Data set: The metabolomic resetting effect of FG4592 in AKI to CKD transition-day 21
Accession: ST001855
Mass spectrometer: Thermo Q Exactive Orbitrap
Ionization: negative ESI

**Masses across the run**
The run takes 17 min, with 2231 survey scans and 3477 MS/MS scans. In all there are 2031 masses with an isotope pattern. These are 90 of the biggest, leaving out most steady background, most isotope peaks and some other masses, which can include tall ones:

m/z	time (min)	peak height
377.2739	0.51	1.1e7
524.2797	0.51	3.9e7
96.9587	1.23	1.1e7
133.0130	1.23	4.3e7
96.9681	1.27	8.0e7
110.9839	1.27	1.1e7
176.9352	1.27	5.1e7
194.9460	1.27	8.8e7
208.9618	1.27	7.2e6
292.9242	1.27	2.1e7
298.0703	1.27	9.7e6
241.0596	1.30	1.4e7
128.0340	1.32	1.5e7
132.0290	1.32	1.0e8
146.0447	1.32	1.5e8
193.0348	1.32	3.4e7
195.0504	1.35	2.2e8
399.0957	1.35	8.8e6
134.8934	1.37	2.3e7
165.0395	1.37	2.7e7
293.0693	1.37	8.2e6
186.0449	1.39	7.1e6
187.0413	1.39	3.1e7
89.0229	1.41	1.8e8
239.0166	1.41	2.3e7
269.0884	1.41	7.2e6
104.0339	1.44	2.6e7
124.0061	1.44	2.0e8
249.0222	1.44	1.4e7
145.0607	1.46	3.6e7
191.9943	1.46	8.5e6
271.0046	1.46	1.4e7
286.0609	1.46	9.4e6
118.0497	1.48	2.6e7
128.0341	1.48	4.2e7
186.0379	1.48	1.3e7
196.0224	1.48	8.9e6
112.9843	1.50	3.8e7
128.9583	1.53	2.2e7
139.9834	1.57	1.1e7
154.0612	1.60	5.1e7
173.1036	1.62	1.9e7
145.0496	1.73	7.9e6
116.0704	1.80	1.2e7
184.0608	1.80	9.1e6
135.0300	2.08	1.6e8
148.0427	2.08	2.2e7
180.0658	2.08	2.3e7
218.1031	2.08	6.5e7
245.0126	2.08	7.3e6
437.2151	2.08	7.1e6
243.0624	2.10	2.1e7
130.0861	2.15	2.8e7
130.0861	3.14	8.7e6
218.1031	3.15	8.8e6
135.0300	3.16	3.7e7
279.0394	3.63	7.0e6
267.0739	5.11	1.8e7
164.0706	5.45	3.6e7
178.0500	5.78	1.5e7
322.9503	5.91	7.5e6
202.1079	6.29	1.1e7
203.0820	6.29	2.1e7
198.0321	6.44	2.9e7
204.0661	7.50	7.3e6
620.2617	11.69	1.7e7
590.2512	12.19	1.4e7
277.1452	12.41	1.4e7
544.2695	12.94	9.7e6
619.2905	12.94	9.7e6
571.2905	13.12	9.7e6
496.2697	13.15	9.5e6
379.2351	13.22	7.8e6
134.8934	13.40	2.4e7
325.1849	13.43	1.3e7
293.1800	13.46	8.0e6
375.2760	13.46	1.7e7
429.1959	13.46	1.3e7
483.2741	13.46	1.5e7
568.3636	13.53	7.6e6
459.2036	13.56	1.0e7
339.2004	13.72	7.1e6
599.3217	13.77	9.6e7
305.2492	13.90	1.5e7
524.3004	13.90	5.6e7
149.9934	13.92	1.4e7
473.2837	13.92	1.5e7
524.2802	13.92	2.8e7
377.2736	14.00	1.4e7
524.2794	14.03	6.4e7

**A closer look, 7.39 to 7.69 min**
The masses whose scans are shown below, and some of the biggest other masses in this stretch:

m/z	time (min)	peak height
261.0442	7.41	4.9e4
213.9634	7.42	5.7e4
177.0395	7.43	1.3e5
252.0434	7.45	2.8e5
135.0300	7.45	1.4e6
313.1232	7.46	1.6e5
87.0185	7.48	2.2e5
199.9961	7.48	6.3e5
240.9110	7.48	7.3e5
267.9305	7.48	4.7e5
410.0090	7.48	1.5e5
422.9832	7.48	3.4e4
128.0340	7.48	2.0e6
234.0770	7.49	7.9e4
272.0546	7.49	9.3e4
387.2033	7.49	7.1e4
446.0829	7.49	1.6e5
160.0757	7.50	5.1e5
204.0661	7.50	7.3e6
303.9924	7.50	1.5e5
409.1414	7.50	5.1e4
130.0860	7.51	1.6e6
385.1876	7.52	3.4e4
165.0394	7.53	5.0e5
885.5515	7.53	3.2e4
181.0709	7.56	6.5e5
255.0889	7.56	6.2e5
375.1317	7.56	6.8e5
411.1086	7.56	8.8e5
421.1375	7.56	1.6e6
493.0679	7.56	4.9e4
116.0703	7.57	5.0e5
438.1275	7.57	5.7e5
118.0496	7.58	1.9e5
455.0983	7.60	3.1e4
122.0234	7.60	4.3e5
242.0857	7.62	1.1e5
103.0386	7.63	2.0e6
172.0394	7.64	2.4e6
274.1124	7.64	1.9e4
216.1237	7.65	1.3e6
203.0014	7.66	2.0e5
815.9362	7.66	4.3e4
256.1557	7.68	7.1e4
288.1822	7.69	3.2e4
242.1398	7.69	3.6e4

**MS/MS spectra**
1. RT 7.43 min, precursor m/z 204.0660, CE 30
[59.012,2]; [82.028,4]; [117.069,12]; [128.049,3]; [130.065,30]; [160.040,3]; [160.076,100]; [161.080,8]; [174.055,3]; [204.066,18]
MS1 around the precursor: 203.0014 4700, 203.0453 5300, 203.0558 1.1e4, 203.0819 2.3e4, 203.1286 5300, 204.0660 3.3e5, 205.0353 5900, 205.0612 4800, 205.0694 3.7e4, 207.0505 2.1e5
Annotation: Assigned ions: 160.076 C10H10NO-, 130.065 C9H8N-, 117.069 C9H9-, 82.028 C4H4NO-. Likely formula C11H11NO3 ([M-H]-, ion C11H10NO3-).
Possible structures for C11H11NO3 [M-H]- (probability):
  0.48 N-Cinnamoylglycine, O=C(O)CNC(=O)C=Cc1ccccc1
  0.52 none of these

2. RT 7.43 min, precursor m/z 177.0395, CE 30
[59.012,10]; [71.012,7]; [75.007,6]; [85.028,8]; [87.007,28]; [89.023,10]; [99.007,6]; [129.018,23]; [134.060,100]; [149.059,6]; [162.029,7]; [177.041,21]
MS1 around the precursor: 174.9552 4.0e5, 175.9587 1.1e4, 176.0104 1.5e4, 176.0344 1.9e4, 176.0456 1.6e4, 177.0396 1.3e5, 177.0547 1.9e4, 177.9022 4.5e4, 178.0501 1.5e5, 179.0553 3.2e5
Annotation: Assigned ions: 129.018 C5H5O4-, 89.023 C3H5O3-, 87.007 C3H3O3-, 85.028 C4H5O2-, 71.012 C3H3O2-, 59.012 C2H3O2-. Composition C6H9O6-; not identified further. Much of the strong signal is not assigned to this ion.

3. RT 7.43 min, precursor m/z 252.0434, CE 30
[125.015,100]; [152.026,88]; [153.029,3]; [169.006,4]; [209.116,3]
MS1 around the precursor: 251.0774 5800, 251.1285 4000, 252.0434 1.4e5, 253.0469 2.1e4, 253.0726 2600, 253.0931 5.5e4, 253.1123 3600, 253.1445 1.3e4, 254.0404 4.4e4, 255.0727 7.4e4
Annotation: Assigned product ions: 152.026 C6H6N3S-, 125.015 C5H5N2S-. Formula only (level 4): C10H11N3O3S, [M-H]-.

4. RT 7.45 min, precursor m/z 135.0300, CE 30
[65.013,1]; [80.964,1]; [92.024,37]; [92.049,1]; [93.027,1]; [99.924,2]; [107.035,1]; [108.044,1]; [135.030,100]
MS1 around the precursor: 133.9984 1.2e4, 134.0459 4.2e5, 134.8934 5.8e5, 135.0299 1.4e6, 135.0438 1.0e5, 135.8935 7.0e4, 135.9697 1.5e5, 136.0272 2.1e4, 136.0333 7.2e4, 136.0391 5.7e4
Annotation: Composition C5H3N4O-; not identified further. Class: Imidazopyrimidines.

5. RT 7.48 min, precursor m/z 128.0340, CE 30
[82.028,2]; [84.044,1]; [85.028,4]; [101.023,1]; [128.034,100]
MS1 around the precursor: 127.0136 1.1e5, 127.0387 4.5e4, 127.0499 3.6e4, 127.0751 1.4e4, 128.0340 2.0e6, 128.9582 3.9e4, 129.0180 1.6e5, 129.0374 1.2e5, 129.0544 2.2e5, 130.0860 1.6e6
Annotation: Fragment formulas: 101.023 C4H5O3-, 85.028 C4H5O2-, 84.044 C4H6NO-, 82.028 C4H4NO-. Composition C5H6NO3-; not identified further.

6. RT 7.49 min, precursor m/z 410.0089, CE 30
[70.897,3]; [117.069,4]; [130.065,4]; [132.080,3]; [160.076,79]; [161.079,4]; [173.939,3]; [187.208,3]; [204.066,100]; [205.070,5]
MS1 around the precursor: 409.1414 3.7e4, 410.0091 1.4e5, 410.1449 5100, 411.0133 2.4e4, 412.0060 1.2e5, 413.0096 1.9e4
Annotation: Formula candidates: C17H13ClNO7S-, score 0.28. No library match.

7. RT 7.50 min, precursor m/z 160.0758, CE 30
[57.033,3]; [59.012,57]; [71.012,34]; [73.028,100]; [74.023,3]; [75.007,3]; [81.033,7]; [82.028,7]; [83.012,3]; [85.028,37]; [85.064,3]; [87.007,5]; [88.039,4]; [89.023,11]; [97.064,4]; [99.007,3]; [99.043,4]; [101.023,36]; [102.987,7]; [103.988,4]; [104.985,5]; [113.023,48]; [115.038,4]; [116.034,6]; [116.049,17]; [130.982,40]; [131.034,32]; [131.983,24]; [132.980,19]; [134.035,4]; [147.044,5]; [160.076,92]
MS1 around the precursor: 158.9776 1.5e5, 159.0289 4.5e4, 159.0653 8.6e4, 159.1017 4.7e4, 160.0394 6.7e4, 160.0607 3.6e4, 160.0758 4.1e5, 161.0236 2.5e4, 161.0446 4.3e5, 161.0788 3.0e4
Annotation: Comes out with scan 1, whose fragments include this mass, so it may be a piece formed before the scan. Going by this scan only: No formula scored well. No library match.

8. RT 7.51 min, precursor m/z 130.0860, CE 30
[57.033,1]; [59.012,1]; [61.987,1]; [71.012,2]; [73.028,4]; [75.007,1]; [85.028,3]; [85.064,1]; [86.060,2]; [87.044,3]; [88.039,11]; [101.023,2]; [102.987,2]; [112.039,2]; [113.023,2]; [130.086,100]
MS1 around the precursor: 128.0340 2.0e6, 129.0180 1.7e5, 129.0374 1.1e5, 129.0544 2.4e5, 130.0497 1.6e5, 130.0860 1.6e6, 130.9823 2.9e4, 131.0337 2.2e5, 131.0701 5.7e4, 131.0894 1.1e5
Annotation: Likely formula C6H13NO2 ([M-H]-, ion C6H12NO2-). Class: Carboxylic acids and derivatives.
Possible structures for C6H13NO2 [M-H]- (probability):
  0.19 Leucine, CC(C)CC(N)C(=O)O
  0.06 2-(propan-2-ylamino)propanoic acid, CC(C)NC(C)C(=O)O
  0.04 Isoleucine, CCC(C)C(N)C(=O)O
  0.71 none of these

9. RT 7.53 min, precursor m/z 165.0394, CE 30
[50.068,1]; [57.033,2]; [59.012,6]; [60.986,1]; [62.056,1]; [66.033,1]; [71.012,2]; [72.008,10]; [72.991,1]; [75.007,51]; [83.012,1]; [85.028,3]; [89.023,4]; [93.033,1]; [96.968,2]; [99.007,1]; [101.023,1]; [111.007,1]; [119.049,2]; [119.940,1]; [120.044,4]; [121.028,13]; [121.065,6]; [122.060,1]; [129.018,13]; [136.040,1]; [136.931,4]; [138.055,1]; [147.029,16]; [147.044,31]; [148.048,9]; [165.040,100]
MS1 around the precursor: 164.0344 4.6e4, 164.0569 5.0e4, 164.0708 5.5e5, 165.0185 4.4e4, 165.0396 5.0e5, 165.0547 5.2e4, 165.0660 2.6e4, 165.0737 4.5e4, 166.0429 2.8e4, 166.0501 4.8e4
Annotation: Peaks explained: 147.029 C5H7O5-, 129.018 C5H5O4-, 89.023 C3H5O3-, 85.028 C4H5O2-, 75.007 C2H3O3-, 59.012 C2H3O2-. Composition C5H9O6-; not identified further. Class: Organooxygen compounds.

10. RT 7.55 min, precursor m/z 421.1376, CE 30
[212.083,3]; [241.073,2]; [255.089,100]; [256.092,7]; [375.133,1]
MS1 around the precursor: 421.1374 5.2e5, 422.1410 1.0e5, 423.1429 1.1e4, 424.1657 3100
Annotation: Composition C18H21N4O8-; not identified further. Class: Pteridines and derivatives.

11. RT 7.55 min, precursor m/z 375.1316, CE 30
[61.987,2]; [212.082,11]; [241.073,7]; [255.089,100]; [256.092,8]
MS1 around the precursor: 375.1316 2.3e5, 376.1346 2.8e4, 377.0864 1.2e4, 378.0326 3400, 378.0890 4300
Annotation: Appears at about the same time as scan 10, and the two masses fit one molecule, C17H20N4O6, as [M+HCOO]- there and [M-H]- here. [M-H]- of C17H20N4O6, probably Riboflavin, Cc1cc2nc3c(=O)[nH]c(=O)nc-3n(CC(O)C(O)C(O)CO)c2cc1C. Class: Pteridines and derivatives.
Possible structures for C17H20N4O6 [M-H]- (probability):
  0.79 Riboflavin, Cc1cc2nc3c(=O)[nH]c(=O)nc-3n(CC(O)C(O)C(O)CO)c2cc1C
  0.07 Cc1cc(CC(O)C(O)C(O)CO)c2nc3[nH]c(=O)[nH]c(=O)c3nc2c1C
  0.04 Cc1cc2nc(-c3nnco3)c(=O)n(CC(O)C(O)C(O)CO)c2cc1C
  0.10 none of these

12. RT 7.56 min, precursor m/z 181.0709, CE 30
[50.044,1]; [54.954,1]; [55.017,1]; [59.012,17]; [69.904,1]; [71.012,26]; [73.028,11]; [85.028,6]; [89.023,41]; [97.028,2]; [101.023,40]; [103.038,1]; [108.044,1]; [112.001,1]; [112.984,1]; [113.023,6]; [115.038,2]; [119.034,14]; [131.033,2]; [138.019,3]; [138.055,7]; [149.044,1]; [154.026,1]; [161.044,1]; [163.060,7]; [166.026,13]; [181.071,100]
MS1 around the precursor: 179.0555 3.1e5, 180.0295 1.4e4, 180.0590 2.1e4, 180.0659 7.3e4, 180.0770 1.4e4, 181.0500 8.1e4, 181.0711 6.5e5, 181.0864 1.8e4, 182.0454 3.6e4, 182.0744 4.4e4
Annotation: Assigned ions: 101.023 C4H5O3-, 89.023 C3H5O3-, 71.012 C3H3O2-. Tentative: Mannitol (C6H14O6, [M-H]-), OCC(O)C(O)C(O)C(O)CO, or a close isomer.

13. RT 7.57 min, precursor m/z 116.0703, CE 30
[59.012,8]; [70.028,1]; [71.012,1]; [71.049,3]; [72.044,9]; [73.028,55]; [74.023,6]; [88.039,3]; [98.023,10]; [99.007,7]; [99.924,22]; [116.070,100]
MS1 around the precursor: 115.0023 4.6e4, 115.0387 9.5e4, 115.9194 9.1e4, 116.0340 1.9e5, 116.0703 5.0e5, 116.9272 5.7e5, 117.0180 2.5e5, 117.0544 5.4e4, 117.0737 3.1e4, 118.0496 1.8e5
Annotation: Fragment formulas: 73.028 C3H5O2-, 72.044 C3H6NO-, 59.012 C2H3O2-. Likely formula C5H11NO2 ([M-H]-, ion C5H10NO2-). Class: Carboxylic acids and derivatives.

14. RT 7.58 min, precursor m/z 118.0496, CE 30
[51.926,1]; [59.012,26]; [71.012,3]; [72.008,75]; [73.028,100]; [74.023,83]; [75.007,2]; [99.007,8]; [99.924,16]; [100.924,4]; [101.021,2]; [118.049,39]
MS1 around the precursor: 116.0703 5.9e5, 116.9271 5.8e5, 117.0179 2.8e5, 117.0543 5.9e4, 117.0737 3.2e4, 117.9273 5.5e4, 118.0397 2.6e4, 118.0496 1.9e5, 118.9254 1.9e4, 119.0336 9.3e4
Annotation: Assigned ions: 74.023 C2H4NO2-, 73.028 C3H5O2-, 72.008 C2H2NO2-, 59.012 C2H3O2-. Likely formula C4H9NO3 ([M-H]-, ion C4H8NO3-).
Possible structures for C4H9NO3 [M-H]- (probability):
  0.23 threonine, CC(O)C(N)C(=O)O
  0.15 O-methylserine, COCC(N)C(=O)O
  0.03 1-nitrosobutane-2,3-diol, CC(O)C(O)CN=O
  0.59 none of these

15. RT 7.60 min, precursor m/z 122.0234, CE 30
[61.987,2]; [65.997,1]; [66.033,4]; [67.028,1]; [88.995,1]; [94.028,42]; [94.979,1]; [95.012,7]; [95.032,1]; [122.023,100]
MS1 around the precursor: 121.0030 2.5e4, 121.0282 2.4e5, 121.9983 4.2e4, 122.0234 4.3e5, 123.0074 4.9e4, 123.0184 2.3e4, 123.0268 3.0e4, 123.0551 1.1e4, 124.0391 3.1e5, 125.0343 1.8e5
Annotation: Likely formula C6H5NO2 ([M-H]-, ion C6H4NO2-).

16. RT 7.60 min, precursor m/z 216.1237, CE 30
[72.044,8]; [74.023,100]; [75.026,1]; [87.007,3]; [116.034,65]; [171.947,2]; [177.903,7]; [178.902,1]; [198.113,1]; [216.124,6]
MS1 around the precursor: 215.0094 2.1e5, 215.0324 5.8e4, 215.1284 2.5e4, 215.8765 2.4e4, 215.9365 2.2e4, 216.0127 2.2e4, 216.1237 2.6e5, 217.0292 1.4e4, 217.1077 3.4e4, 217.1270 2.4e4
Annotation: Peaks explained: 116.034 C4H6NO3-, 74.023 C2H4NO2-, 72.044 C3H6NO-. Likely formula C10H19NO4 ([M-H]-, ion C10H18NO4-). Class: Carboxylic acids and derivatives.
Possible structures for C10H19NO4 [M-H]- (probability):
  0.15 2-(3-hydroxyoctanoylamino)acetic acid, CCCCCC(O)CC(=O)NCC(=O)O (in silico)
  0.85 none of these

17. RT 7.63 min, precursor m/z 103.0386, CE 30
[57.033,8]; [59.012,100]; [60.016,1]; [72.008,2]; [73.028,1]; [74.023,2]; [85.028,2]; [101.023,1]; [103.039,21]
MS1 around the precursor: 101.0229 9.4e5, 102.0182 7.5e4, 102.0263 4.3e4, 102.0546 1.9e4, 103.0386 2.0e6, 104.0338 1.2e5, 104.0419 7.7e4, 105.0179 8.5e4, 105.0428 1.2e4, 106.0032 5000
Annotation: Assigned ions: 59.012 C2H3O2-, 57.033 C3H5O-. Composition C4H7O3-; not identified further.

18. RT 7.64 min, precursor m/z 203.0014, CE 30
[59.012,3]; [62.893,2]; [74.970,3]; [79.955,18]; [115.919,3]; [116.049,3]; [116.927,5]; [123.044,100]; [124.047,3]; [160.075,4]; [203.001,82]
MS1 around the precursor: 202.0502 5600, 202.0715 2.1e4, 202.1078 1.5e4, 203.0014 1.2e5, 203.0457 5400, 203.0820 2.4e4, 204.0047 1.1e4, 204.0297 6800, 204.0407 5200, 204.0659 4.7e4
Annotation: Likely formula C7H8O5S ([M-H]-, ion C7H7O5S-). Class: Organic sulfuric acids and derivatives.

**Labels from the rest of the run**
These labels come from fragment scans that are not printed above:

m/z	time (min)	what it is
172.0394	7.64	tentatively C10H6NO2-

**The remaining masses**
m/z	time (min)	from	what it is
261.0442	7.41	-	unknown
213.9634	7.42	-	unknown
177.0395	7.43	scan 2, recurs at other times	probably C6H9O6- (the spectrum may be mixed) (perhaps background, or a peak's tail)
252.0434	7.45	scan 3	probably C10H11N3O3S [M-H]-
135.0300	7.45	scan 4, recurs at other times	C5H3N4O- (perhaps background, or a peak's tail)
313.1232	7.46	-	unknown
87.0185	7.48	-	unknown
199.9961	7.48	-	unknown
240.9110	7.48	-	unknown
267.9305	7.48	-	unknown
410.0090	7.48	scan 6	unknown
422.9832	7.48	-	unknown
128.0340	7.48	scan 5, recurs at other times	C5H6NO3- (perhaps background, or a peak's tail)
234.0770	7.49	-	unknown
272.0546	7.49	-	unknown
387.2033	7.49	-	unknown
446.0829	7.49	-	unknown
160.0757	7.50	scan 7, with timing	probably an in-source fragment of the molecule that gives 204.0661 (C11H11NO3)
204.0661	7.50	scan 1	probably C11H11NO3 [M-H]-
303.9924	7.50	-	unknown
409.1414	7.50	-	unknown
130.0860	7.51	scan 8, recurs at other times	probably C6H13NO2 [M-H]- (perhaps background, or a peak's tail)
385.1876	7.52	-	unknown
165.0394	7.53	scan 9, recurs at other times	C5H9O6- (perhaps background, or a peak's tail)
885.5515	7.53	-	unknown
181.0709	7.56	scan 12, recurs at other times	tentatively Mannitol or an isomer, C6H14O6 [M-H]- (perhaps background, or a peak's tail)
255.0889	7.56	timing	probably an in-source fragment of the molecule that gives 375.1317 (likely Riboflavin)
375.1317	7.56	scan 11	likely Riboflavin, C17H20N4O6 [M-H]-
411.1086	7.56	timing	probably [M+Cl]- of the molecule that gives 375.1317 (likely Riboflavin)
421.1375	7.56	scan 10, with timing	probably [M+HCOO]- of the molecule that gives 375.1317 (likely Riboflavin)
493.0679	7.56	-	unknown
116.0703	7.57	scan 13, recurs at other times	probably C5H11NO2 [M-H]- (perhaps background, or a peak's tail)
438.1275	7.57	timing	probably [M+NO3]- of the molecule that gives 375.1317 (likely Riboflavin)
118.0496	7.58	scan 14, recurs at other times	probably C4H9NO3 [M-H]- (perhaps background, or a peak's tail)
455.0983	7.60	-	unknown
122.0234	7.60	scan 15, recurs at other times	probably C6H5NO2 [M-H]- (perhaps background, or a peak's tail)
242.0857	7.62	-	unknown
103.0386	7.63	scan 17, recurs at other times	C4H7O3- (perhaps background, or a peak's tail)
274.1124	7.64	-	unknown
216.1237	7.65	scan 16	probably C10H19NO4 [M-H]-
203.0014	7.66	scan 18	probably C7H8O5S [M-H]-
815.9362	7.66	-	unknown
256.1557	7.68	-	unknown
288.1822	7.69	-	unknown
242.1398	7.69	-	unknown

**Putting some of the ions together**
- At 7.50 min, 2 masses probably come from one molecule, C11H11NO3: 204.0661 [M-H]- and 160.0757 fragment.
- At 7.56 min, 5 masses probably come from one molecule, likely Riboflavin (C17H20N4O6): 375.1317 [M-H]-, 421.1375 [M+HCOO]-, 411.1086 [M+Cl]-, 438.1275 [M+NO3]- and 255.0889 fragment.